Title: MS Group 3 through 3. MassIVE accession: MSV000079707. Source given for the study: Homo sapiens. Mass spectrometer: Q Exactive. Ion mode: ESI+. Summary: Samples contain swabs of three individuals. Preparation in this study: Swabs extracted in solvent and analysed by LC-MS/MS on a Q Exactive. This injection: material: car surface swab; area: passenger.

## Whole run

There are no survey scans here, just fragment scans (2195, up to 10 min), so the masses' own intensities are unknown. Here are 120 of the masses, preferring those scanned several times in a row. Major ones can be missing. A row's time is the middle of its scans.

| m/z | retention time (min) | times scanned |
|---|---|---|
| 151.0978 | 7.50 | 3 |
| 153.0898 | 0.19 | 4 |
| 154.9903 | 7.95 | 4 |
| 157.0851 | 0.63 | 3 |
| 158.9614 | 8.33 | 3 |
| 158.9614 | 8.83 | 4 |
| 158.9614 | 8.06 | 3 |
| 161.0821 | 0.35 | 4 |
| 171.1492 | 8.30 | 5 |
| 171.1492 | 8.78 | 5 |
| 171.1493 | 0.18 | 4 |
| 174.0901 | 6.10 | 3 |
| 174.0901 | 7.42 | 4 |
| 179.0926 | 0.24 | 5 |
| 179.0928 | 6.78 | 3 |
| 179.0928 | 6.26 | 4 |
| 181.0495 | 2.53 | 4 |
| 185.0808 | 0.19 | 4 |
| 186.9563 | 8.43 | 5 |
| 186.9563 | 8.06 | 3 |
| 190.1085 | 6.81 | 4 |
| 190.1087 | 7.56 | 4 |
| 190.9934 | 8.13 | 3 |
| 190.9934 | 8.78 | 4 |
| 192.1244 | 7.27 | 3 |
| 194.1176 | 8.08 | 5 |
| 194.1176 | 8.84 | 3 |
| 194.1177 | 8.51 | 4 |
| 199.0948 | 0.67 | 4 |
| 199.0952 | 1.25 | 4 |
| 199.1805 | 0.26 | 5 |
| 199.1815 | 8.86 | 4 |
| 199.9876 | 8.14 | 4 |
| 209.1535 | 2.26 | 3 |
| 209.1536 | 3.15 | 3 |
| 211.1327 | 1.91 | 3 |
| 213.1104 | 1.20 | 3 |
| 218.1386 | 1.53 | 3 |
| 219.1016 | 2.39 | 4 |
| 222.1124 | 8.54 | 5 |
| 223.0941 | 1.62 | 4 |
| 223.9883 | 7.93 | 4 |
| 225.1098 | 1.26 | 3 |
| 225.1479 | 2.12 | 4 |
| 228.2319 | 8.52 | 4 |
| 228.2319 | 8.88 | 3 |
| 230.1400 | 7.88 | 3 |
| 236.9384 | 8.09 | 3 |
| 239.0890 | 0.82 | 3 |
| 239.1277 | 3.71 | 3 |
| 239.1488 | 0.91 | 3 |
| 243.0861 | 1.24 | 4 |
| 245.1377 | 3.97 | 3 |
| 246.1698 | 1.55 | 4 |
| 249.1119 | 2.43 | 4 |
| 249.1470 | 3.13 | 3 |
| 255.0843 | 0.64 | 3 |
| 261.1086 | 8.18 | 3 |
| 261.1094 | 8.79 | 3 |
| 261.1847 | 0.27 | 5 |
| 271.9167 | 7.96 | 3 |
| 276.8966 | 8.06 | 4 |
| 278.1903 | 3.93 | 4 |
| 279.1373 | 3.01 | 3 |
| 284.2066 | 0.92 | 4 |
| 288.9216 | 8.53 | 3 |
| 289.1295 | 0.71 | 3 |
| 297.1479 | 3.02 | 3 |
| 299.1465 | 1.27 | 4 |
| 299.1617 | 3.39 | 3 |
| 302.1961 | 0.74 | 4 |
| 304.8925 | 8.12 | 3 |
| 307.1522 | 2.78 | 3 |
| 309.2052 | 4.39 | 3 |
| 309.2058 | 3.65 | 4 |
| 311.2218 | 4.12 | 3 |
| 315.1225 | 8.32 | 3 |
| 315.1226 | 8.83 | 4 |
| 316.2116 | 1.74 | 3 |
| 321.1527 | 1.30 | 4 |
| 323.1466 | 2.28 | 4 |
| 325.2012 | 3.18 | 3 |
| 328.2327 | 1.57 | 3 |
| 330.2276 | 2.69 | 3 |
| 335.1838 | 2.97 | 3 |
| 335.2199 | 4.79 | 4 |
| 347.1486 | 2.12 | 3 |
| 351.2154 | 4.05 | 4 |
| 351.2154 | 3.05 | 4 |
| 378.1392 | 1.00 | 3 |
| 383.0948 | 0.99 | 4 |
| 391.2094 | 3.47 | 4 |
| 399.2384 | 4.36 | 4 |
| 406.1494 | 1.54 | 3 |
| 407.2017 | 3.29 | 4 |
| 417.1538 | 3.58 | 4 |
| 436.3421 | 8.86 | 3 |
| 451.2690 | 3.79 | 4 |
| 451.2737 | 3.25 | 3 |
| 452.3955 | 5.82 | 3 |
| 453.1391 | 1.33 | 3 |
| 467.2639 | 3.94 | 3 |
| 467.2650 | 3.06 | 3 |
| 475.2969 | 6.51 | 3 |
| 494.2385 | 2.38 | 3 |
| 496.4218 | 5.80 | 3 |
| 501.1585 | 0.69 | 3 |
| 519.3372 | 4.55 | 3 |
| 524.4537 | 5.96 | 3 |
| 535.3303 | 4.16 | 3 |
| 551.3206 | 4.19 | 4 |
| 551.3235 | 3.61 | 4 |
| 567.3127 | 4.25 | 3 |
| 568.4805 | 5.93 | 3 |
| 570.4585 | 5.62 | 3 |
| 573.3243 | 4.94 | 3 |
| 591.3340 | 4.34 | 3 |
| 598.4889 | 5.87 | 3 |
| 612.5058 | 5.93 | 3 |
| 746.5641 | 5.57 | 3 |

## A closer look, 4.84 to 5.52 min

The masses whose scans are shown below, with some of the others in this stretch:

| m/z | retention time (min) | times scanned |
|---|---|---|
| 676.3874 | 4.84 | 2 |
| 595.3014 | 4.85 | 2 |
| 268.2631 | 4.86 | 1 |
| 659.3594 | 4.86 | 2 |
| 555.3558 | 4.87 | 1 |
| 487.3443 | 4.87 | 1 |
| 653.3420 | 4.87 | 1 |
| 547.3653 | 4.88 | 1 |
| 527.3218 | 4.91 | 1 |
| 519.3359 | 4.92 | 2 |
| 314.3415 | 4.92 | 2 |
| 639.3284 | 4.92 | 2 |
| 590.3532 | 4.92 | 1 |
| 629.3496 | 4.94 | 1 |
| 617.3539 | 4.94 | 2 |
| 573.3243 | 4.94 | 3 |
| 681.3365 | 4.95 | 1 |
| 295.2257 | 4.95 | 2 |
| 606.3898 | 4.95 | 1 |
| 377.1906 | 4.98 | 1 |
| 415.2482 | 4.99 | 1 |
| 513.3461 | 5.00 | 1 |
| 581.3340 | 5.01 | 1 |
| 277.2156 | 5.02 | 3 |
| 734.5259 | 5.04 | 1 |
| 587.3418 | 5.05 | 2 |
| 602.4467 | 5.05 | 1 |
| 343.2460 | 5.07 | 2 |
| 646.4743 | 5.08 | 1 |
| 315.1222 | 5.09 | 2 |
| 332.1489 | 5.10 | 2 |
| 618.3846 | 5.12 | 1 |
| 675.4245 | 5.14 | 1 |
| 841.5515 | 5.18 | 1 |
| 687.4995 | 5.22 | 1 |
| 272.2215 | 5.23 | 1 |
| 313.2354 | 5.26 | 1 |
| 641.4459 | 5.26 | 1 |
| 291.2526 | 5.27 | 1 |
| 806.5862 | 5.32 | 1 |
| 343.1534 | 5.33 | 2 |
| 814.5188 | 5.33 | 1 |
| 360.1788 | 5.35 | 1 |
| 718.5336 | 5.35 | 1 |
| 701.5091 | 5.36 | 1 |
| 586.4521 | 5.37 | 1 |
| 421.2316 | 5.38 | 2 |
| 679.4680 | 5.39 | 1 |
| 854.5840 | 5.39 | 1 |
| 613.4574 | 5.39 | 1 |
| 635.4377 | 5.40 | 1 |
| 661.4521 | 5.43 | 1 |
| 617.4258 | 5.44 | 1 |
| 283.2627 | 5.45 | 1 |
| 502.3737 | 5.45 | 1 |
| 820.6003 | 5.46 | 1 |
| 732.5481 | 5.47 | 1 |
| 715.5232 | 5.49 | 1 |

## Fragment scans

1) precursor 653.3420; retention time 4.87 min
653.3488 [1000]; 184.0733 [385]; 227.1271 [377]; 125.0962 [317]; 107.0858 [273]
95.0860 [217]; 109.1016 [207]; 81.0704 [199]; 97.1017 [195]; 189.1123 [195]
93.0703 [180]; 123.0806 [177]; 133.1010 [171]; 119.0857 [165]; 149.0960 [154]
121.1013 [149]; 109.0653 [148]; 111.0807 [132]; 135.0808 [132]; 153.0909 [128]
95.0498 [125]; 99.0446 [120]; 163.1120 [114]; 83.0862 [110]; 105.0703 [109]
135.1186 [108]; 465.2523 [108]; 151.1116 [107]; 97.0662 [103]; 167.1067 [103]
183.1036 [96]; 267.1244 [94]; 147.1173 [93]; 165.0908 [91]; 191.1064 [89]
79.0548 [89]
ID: Low-mass fragments fit 163.1120 C11H15O+, 147.1173 C11H15+, 133.1010 C10H13+, 119.0857 C9H11+, 111.0807 C7H11O+, 109.1016 C8H13+, 109.0653 C7H9O+, 107.0858 C8H11+, 105.0703 C8H9+, 99.0446 C5H7O2+, 97.1017 C7H13+, 95.0860 C7H11+, 95.0498 C6H7O+, 93.0703 C7H9+, 83.0862 C6H11+, 81.0704 C6H9+, 79.0548 C6H7+. Formula candidates: C36H49N2O9+, score 0.11.

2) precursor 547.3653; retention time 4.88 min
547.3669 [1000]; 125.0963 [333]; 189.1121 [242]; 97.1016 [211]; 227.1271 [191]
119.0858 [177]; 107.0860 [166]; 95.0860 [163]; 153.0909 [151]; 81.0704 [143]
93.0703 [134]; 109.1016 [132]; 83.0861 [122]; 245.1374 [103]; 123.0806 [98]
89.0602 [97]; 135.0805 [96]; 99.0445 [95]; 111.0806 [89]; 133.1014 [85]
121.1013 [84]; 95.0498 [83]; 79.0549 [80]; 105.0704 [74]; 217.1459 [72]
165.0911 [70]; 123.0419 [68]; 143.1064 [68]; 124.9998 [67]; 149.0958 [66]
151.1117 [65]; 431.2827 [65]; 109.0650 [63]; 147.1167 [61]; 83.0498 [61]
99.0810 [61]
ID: Low-mass fragments fit 147.1167 C11H15+, 133.1014 C10H13+, 119.0858 C9H11+, 111.0806 C7H11O+, 109.1016 C8H13+, 109.0650 C7H9O+, 107.0860 C8H11+, 105.0704 C8H9+, 99.0810 C6H11O+, 99.0445 C5H7O2+, 97.1016 C7H13+, 95.0860 C7H11+, 95.0498 C6H7O+, 93.0703 C7H9+, 89.0602 C4H9O2+, 83.0861 C6H11+, 83.0498 C5H7O+, 81.0704 C6H9+, 79.0549 C6H7+. Formula candidates: C32H51O7+, score 0.23. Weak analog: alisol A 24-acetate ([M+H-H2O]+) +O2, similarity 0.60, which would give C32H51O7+.

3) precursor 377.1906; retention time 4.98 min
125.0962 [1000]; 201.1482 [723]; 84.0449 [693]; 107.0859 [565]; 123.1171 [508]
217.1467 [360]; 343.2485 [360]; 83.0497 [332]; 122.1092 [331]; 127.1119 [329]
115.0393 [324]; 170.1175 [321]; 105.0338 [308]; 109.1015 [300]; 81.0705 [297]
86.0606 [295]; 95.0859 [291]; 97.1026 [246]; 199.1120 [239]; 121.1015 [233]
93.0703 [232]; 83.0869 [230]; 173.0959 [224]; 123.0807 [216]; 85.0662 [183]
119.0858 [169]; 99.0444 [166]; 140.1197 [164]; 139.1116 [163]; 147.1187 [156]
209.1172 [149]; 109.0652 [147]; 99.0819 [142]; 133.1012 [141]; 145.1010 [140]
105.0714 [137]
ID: Low-mass fragments fit 145.1010 C11H13+, 133.1012 C10H13+, 127.1119 C8H15O+, 123.1171 C9H15+, 119.0858 C9H11+, 115.0393 C5H7O3+, 109.1015 C8H13+, 109.0652 C7H9O+, 107.0859 C8H11+, 99.0444 C5H7O2+, 95.0859 C7H11+, 93.0703 C7H9+, 86.0606 C4H8NO+, 84.0449 C4H6NO+, 83.0497 C5H7O+, 81.0705 C6H9+.

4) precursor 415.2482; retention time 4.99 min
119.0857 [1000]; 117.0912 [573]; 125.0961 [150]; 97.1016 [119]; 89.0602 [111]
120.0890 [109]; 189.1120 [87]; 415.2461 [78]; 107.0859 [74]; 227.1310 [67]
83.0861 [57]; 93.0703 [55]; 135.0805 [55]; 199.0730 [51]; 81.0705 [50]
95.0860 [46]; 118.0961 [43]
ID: Low-mass fragments fit 119.0857 C9H11+, 117.0912 C6H13O2+, 107.0859 C8H11+, 97.1016 C7H13+, 93.0703 C7H9+, 89.0602 C4H9O2+, 83.0861 C6H11+.

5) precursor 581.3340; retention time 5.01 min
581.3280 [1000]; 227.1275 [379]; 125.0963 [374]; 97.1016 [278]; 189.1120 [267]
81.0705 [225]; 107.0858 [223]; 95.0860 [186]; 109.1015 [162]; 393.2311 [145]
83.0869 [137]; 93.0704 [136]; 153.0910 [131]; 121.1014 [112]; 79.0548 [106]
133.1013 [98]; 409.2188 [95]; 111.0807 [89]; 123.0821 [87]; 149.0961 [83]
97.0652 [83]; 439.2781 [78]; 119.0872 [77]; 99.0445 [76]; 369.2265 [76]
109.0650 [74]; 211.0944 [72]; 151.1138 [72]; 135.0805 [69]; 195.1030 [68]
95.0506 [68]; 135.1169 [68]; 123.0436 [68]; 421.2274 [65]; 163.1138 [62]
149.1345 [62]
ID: Low-mass fragments fit 149.0961 C10H13O+, 135.1169 C10H15+, 133.1013 C10H13+, 111.0807 C7H11O+, 109.1015 C8H13+, 109.0650 C7H9O+, 107.0858 C8H11+, 99.0445 C5H7O2+, 97.1016 C7H13+, 97.0652 C6H9O+, 95.0860 C7H11+, 93.0704 C7H9+, 81.0705 C6H9+, 79.0548 C6H7+.

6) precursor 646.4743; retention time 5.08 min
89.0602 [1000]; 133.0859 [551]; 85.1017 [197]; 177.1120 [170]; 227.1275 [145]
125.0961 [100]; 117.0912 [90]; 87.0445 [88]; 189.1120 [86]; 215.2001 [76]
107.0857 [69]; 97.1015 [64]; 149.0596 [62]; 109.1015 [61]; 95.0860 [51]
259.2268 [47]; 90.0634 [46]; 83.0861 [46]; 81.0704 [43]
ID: [M+NH4]+ of C31H64O12; a weak lead is CCCCCCCCCOCCOCCOCCOCCOCCOCCOCCOCCOCCOCCOCCO or something close to it. (p = 0.51).
Candidates for C31H64O12 [M+NH4]+, with the chance of each: 36% CCCCCCCCCOCCOCCOCCOCCOCCOCCOCCOCCOCCOCCOCCO; 64% none of these
Peak formulas, by exact mass: 81.0704 C6H9+; 83.0861 C6H11+; 85.1017 C6H13+; 87.0445 C4H7O2+; 89.0602 C4H9O2+; 95.0860 C7H11+; 97.1015 C7H13+; 107.0857 C8H11+; 109.1015 C8H13+; 117.0912 C6H13O2+; 133.0859 C6H13O3+; 149.0596 C9H9O2+; 177.1120 C8H17O4+; 189.1120 C9H17O4+; 215.2001 C13H27O2+; 227.1275 C12H19O4+; 259.2268 C15H31O3+

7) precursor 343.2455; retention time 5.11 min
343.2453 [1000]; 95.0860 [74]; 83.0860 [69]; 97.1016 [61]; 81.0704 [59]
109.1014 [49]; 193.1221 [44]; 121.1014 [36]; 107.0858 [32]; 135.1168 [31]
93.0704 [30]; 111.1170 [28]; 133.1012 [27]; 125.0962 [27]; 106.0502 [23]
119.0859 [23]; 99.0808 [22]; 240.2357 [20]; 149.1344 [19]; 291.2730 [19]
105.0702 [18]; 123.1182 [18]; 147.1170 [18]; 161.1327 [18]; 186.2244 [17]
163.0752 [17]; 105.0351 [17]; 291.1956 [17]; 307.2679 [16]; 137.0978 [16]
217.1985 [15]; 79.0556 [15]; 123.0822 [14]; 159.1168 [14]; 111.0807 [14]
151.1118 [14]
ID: Likely formula C17H36O5 ([M+Na]+, ion C17H36NaO5+). (p = 0.90). Class: Organooxygen compounds. Another ion of the same compound would help confirm this.
Peak formulas, by exact mass: 81.0704 C6H9+; 83.0860 C6H11+; 93.0704 C7H9+; 95.0860 C7H11+; 97.1016 C7H13+; 99.0808 C6H11O+; 105.0702 C8H9+; 107.0858 C8H11+; 109.1014 C8H13+; 111.0807 C7H11O+; 111.1170 C8H15+; 119.0859 C9H11+; 133.1012 C10H13+; 135.1168 C10H15+; 147.1170 C11H15+; 151.1118 C10H15O+; 159.1168 C12H15+; 161.1327 C12H17+; 343.2453 C17H36NaO5+ precursor

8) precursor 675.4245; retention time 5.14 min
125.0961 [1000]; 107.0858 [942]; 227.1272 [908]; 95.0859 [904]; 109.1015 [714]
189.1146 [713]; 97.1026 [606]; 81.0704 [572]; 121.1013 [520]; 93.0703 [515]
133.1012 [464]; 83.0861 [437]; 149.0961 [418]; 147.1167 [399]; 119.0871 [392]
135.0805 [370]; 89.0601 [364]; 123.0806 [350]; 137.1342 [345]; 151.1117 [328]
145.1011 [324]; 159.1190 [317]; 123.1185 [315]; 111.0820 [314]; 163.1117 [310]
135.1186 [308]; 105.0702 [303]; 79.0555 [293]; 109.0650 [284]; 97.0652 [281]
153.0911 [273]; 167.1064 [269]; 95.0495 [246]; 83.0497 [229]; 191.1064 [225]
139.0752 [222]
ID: Low-mass fragments fit 149.0961 C10H13O+, 147.1167 C11H15+, 145.1011 C11H13+, 133.1012 C10H13+, 109.1015 C8H13+, 109.0650 C7H9O+, 107.0858 C8H11+, 105.0702 C8H9+, 97.0652 C6H9O+, 95.0859 C7H11+, 95.0495 C6H7O+, 93.0703 C7H9+, 89.0601 C4H9O2+, 83.0861 C6H11+, 83.0497 C5H7O+, 81.0704 C6H9+.

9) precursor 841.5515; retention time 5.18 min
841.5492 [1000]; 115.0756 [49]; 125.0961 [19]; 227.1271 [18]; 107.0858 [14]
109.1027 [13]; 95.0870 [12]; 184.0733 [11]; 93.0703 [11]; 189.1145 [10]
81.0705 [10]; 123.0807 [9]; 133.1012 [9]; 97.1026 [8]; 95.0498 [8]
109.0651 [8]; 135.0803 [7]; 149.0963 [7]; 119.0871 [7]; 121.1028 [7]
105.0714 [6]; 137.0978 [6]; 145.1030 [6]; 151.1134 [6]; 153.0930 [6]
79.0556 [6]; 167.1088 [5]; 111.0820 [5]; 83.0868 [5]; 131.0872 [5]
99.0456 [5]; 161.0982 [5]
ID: Tentative composition C40H82NaO16+. Another ion of the same compound would help confirm this. (p = 0.73).
Peak formulas, by exact mass: 81.0705 C6H9+; 93.0703 C7H9+; 95.0498 C6H7O+; 107.0858 C8H11+; 109.0651 C7H9O+; 115.0756 C6H11O2+; 133.1012 C10H13+; 149.0963 C10H13O+; 227.1271 C12H19O4+; 841.5492 C40H82NaO16+ precursor

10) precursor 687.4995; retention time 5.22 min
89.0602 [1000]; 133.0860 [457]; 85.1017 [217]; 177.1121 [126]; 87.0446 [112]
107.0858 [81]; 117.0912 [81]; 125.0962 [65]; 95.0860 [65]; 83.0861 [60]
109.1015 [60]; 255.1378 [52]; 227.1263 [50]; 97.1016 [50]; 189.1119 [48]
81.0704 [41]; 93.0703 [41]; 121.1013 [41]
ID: Tentative composition C34H67N6O8+. This spectrum alone may not be enough to confirm it. (p = 0.68).
Peak formulas, by exact mass: 81.0704 C6H9+; 83.0861 C6H11+; 85.1017 C6H13+; 87.0446 C4H7O2+; 93.0703 C7H9+; 95.0860 C7H11+; 97.1016 C7H13+; 107.0858 C8H11+; 109.1015 C8H13+; 117.0912 C6H13O2+; 189.1119 C9H17O4+; 227.1263 C8H15N6O2+; 255.1378 C17H19O2+

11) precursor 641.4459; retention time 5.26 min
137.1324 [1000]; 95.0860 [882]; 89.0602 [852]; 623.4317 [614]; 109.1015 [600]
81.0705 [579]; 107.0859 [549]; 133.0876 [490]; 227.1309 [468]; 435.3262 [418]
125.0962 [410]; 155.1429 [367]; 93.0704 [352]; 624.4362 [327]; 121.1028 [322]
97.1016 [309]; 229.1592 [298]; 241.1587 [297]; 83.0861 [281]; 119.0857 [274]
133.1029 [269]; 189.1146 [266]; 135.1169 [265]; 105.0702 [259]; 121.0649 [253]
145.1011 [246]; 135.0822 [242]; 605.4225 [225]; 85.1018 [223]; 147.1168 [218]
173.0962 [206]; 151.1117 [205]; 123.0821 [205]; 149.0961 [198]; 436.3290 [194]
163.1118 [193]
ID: Low-mass fragments fit 147.1168 C11H15+, 145.1011 C11H13+, 137.1324 C10H17+, 135.1169 C10H15+, 121.0649 C8H9O+, 119.0857 C9H11+, 109.1015 C8H13+, 107.0859 C8H11+, 105.0702 C8H9+, 97.1016 C7H13+, 95.0860 C7H11+, 93.0704 C7H9+, 89.0602 C4H9O2+, 85.1018 C6H13+, 83.0861 C6H11+, 81.0705 C6H9+.

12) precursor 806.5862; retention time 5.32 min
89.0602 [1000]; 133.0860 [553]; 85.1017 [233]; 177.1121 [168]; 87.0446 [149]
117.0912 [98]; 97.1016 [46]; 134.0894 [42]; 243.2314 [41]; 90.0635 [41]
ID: [M+NH4]+ of C39H80O15; a weak lead is CCCCCCCCCCCOCCOCCOCCOCCOCCOCCOCCOCCOCCOCCOCCOCCOCCOCCO or something close to it. (p = 0.51).
Peak formulas, by exact mass: 85.1017 C6H13+; 87.0446 C4H7O2+; 89.0602 C4H9O2+; 97.1016 C7H13+; 117.0912 C6H13O2+; 133.0860 C6H13O3+; 177.1121 C8H17O4+; 243.2314 C15H31O2+

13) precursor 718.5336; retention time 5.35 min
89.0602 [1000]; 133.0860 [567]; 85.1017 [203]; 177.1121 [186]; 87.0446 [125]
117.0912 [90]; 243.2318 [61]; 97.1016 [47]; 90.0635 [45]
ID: Low-mass fragments fit 133.0860 C6H13O3+, 117.0912 C6H13O2+, 89.0602 C4H9O2+, 87.0446 C4H7O2+, 85.1017 C6H13+.

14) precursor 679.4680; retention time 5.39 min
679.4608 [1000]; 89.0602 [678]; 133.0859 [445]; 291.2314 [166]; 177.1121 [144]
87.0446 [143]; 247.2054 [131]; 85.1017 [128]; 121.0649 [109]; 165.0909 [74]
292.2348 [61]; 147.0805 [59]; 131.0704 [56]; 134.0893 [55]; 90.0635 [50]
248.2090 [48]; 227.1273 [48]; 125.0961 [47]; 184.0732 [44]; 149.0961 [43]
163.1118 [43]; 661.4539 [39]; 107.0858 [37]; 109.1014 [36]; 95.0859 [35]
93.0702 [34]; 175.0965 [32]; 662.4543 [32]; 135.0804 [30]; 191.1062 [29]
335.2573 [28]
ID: Low-mass fragments fit 133.0859 C6H13O3+, 131.0704 C6H11O3+, 121.0649 C8H9O+, 109.1014 C8H13+, 107.0858 C8H11+, 95.0859 C7H11+, 89.0602 C4H9O2+, 87.0446 C4H7O2+, 85.1017 C6H13+.

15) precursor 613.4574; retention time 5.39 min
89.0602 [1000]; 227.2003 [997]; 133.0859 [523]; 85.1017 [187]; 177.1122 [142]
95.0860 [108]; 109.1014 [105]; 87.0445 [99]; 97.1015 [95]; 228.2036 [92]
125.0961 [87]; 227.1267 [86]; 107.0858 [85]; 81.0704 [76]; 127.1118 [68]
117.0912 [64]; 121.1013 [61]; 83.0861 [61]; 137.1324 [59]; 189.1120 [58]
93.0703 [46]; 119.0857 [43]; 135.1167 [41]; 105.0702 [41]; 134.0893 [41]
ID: Low-mass fragments fit 137.1324 C10H17+, 133.0859 C6H13O3+, 127.1118 C8H15O+, 117.0912 C6H13O2+, 109.1014 C8H13+, 107.0858 C8H11+, 97.1015 C7H13+, 95.0860 C7H11+, 89.0602 C4H9O2+, 87.0445 C4H7O2+, 85.1017 C6H13+, 83.0861 C6H11+, 81.0704 C6H9+.

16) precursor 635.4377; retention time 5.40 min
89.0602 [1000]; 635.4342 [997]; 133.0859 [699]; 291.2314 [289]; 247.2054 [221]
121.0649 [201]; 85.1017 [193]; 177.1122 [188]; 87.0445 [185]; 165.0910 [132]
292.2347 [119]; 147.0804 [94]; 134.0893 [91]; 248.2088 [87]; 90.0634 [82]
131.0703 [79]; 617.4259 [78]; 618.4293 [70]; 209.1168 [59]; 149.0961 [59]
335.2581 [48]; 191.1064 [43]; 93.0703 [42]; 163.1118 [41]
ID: Low-mass fragments fit 133.0859 C6H13O3+, 131.0703 C6H11O3+, 121.0649 C8H9O+, 89.0602 C4H9O2+, 87.0445 C4H7O2+, 85.1017 C6H13+. Formula candidates: C34H59N4O7+, score 0.25.

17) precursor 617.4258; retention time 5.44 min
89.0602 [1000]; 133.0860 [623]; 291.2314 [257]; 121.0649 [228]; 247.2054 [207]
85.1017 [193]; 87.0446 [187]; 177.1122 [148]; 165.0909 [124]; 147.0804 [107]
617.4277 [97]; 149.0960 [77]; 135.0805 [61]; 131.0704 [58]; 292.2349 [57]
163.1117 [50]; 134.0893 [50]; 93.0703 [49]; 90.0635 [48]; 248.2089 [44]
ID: Likely Nonoxynol-9, CCCCCCCCCc1ccc(OCCOCCOCCOCCOCCOCCOCCOCCOCCO)cc1 (C33H60O10, [M+H]+). (p = 0.72). Class: Phenol ethers.
Candidates for C33H60O10 [M+H]+, with the chance of each: 72% Nonoxynol-9, CCCCCCCCCc1ccc(OCCOCCOCCOCCOCCOCCOCCOCCOCCO)cc1; 4% CCC(C)CC(C)(CC)c1ccc(OCCOCCOCCOCCOCCOCCOCCOCCOCCO)cc1; 24% none of these
Peak formulas, by exact mass: 85.1017 C6H13+; 87.0446 C4H7O2+; 89.0602 C4H9O2+; 93.0703 C7H9+; 121.0649 C8H9O+; 131.0704 C6H11O3+; 133.0860 C6H13O3+; 147.0804 C10H11O+; 149.0960 C10H13O+; 163.1117 C11H15O+; 165.0909 C10H13O2+; 177.1122 C8H17O4+; 247.2054 C17H27O+; 291.2314 C19H31O2+; 617.4277 C33H61O10+ precursor

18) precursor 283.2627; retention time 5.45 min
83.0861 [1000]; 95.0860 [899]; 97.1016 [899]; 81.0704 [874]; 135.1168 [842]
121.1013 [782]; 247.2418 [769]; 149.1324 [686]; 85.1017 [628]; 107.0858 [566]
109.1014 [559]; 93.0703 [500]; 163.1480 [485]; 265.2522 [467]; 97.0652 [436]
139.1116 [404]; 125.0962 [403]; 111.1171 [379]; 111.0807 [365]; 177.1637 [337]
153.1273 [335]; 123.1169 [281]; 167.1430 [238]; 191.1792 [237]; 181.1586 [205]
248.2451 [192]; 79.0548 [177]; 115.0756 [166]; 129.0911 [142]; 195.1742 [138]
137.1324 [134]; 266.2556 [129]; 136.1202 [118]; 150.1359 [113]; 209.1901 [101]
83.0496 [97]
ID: Likely formula C18H34O2 ([M+H]+, ion C18H35O2+). (p = 0.87). Class: Fatty Acyls.
Peak formulas, by exact mass: 79.0548 C6H7+; 81.0704 C6H9+; 83.0496 C5H7O+; 83.0861 C6H11+; 85.1017 C6H13+; 93.0703 C7H9+; 95.0860 C7H11+; 97.0652 C6H9O+; 97.1016 C7H13+; 107.0858 C8H11+; 109.1014 C8H13+; 111.0807 C7H11O+; 111.1171 C8H15+; 115.0756 C6H11O2+; 123.1169 C9H15+; 129.0911 C7H13O2+; 135.1168 C10H15+; 137.1324 C10H17+; 139.1116 C9H15O+; 149.1324 C11H17+; 153.1273 C10H17O+; 167.1430 C11H19O+; 181.1586 C12H21O+; 195.1742 C13H23O+ loss of C5H12O; 209.1901 C14H25O+ loss of C4H10O; 247.2418 C18H31+ loss of 2 H2O; 265.2522 C18H33O+ loss of H2O

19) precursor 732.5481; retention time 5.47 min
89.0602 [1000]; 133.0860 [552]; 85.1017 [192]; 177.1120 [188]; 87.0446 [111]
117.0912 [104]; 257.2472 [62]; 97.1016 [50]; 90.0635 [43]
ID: [M+NH4]+ of C36H74O13; a weak lead is CCCCCCCCCCCCOCCOCCOCCOCCOCCOCCOCCOCCOCCOCCOCCOCCO or something close to it. (p = 0.55). Class: Organooxygen compounds.
Peak formulas, by exact mass: 85.1017 C6H13+; 87.0446 C4H7O2+; 89.0602 C4H9O2+; 97.1016 C7H13+; 117.0912 C6H13O2+; 133.0860 C6H13O3+; 177.1120 C8H17O4+; 257.2472 C16H33O2+

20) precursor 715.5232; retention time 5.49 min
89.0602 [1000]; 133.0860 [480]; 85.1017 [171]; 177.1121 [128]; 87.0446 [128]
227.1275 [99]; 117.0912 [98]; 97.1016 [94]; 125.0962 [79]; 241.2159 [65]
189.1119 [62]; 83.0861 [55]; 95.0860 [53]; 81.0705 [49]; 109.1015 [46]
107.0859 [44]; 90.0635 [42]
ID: Elutes with scan 19, and the two masses fit one molecule, C36H74O13, as [M+NH4]+ there and [M+H]+ here. That would make the ion C36H75O13+.
Peak formulas, by exact mass: 81.0705 C6H9+; 83.0861 C6H11+; 85.1017 C6H13+; 87.0446 C4H7O2+; 89.0602 C4H9O2+; 95.0860 C7H11+; 97.1016 C7H13+; 107.0859 C8H11+; 109.1015 C8H13+; 117.0912 C6H13O2+; 133.0860 C6H13O3+; 177.1121 C8H17O4+; 189.1119 C9H17O4+; 227.1275 C12H19O4+; 241.2159 C15H29O2+

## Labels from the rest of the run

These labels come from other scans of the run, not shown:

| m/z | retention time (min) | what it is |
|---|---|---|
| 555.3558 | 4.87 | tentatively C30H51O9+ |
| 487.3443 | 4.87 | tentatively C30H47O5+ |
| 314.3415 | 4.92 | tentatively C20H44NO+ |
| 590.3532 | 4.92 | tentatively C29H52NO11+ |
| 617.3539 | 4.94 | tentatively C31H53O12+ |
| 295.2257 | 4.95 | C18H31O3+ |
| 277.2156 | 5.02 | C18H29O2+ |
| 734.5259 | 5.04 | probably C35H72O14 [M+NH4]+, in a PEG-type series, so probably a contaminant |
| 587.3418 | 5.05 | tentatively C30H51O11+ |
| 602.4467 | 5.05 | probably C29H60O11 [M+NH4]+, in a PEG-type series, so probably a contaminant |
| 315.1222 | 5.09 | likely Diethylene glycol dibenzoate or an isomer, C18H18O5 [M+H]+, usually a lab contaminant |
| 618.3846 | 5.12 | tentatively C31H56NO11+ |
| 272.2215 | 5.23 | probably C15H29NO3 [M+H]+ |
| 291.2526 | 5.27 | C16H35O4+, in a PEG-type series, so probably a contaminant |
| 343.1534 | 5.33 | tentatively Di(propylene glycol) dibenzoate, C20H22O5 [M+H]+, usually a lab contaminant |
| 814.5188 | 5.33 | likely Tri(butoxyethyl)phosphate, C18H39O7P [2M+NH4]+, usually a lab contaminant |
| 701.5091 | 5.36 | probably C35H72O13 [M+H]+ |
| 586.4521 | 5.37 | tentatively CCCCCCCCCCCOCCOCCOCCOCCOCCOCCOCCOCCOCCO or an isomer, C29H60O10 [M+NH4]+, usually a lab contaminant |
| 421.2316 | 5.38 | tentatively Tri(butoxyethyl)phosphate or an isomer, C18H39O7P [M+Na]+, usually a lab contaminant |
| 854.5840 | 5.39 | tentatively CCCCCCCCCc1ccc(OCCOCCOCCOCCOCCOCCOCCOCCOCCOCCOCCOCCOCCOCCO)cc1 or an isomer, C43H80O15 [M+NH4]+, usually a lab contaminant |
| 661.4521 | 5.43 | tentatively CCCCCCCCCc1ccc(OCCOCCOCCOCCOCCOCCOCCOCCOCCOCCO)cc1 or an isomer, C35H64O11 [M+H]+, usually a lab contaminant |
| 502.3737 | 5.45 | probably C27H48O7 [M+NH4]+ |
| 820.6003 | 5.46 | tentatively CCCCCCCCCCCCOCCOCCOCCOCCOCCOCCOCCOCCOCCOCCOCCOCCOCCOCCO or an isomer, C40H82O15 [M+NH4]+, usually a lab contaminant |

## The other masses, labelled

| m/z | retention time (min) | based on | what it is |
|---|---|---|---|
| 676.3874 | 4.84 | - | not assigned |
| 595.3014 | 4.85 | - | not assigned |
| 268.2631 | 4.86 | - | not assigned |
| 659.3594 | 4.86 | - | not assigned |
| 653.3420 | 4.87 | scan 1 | not assigned |
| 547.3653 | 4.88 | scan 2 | not assigned |
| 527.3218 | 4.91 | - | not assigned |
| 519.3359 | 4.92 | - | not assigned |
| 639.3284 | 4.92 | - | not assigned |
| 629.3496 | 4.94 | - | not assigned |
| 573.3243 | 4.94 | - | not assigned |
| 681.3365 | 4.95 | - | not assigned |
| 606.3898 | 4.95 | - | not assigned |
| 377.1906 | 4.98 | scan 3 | not assigned |
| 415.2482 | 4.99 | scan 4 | not assigned |
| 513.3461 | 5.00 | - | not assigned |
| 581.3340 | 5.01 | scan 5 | not assigned |
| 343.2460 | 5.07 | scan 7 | probably C17H36O5 [M+Na]+ |
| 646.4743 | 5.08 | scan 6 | tentatively CCCCCCCCCOCCOCCOCCOCCOCCOCCOCCOCCOCCOCCOCCO or an isomer, C31H64O12 [M+NH4]+, usually a lab contaminant |
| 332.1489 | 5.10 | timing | probably [M+NH4]+ of the molecule that gives 315.1222 (likely Diethylene glycol dibenzoate or an isomer), usually a lab contaminant |
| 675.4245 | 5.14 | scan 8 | not assigned |
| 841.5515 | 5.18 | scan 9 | tentatively C40H82NaO16+ |
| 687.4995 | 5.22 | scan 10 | tentatively C34H67N6O8+ |
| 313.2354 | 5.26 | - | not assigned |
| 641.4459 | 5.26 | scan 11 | not assigned |
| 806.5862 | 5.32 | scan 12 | tentatively CCCCCCCCCCCOCCOCCOCCOCCOCCOCCOCCOCCOCCOCCOCCOCCOCCOCCO or an isomer, C39H80O15 [M+NH4]+, usually a lab contaminant |
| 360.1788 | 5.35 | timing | probably [M+NH4]+ of the molecule that gives 343.1534 (tentatively Di(propylene glycol) dibenzoate), usually a lab contaminant |
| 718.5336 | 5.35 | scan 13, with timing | probably [M+NH4]+ of the molecule that gives 701.5091 (C35H72O13) |
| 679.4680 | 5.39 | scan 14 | not assigned |
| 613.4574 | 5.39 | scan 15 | not assigned |
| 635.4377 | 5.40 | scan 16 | not assigned |
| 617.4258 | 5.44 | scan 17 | likely Nonoxynol-9, C33H60O10 [M+H]+, usually a lab contaminant |
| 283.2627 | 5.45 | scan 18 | probably C18H34O2 [M+H]+ |
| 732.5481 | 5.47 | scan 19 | tentatively CCCCCCCCCCCCOCCOCCOCCOCCOCCOCCOCCOCCOCCOCCOCCOCCO or an isomer, C36H74O13 [M+NH4]+, usually a lab contaminant |
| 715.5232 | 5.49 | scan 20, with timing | probably [M+H]+ of the molecule that gives 732.5481 (C36H74O13), usually a lab contaminant |

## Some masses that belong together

- At 5.09 min, 2 masses probably come from one molecule, likely Diethylene glycol dibenzoate or an isomer (C18H18O5), usually a lab contaminant: 315.1222 [M+H]+ and 332.1489 [M+NH4]+.
- At 5.33 min, 2 masses probably come from one molecule, tentatively Di(propylene glycol) dibenzoate (C20H22O5), usually a lab contaminant: 343.1534 [M+H]+ and 360.1788 [M+NH4]+.
- At 5.36 min, 2 masses probably come from one molecule, C35H72O13: 701.5091 [M+H]+ and 718.5336 [M+NH4]+.
- At 5.47 min, 2 masses probably come from one molecule, tentatively CCCCCCCCCCCCOCCOCCOCCOCCOCCOCCOCCOCCOCCOCCOCCOCCO or an isomer (C36H74O13), usually a lab contaminant: 732.5481 [M+NH4]+ and 715.5232 [M+H]+.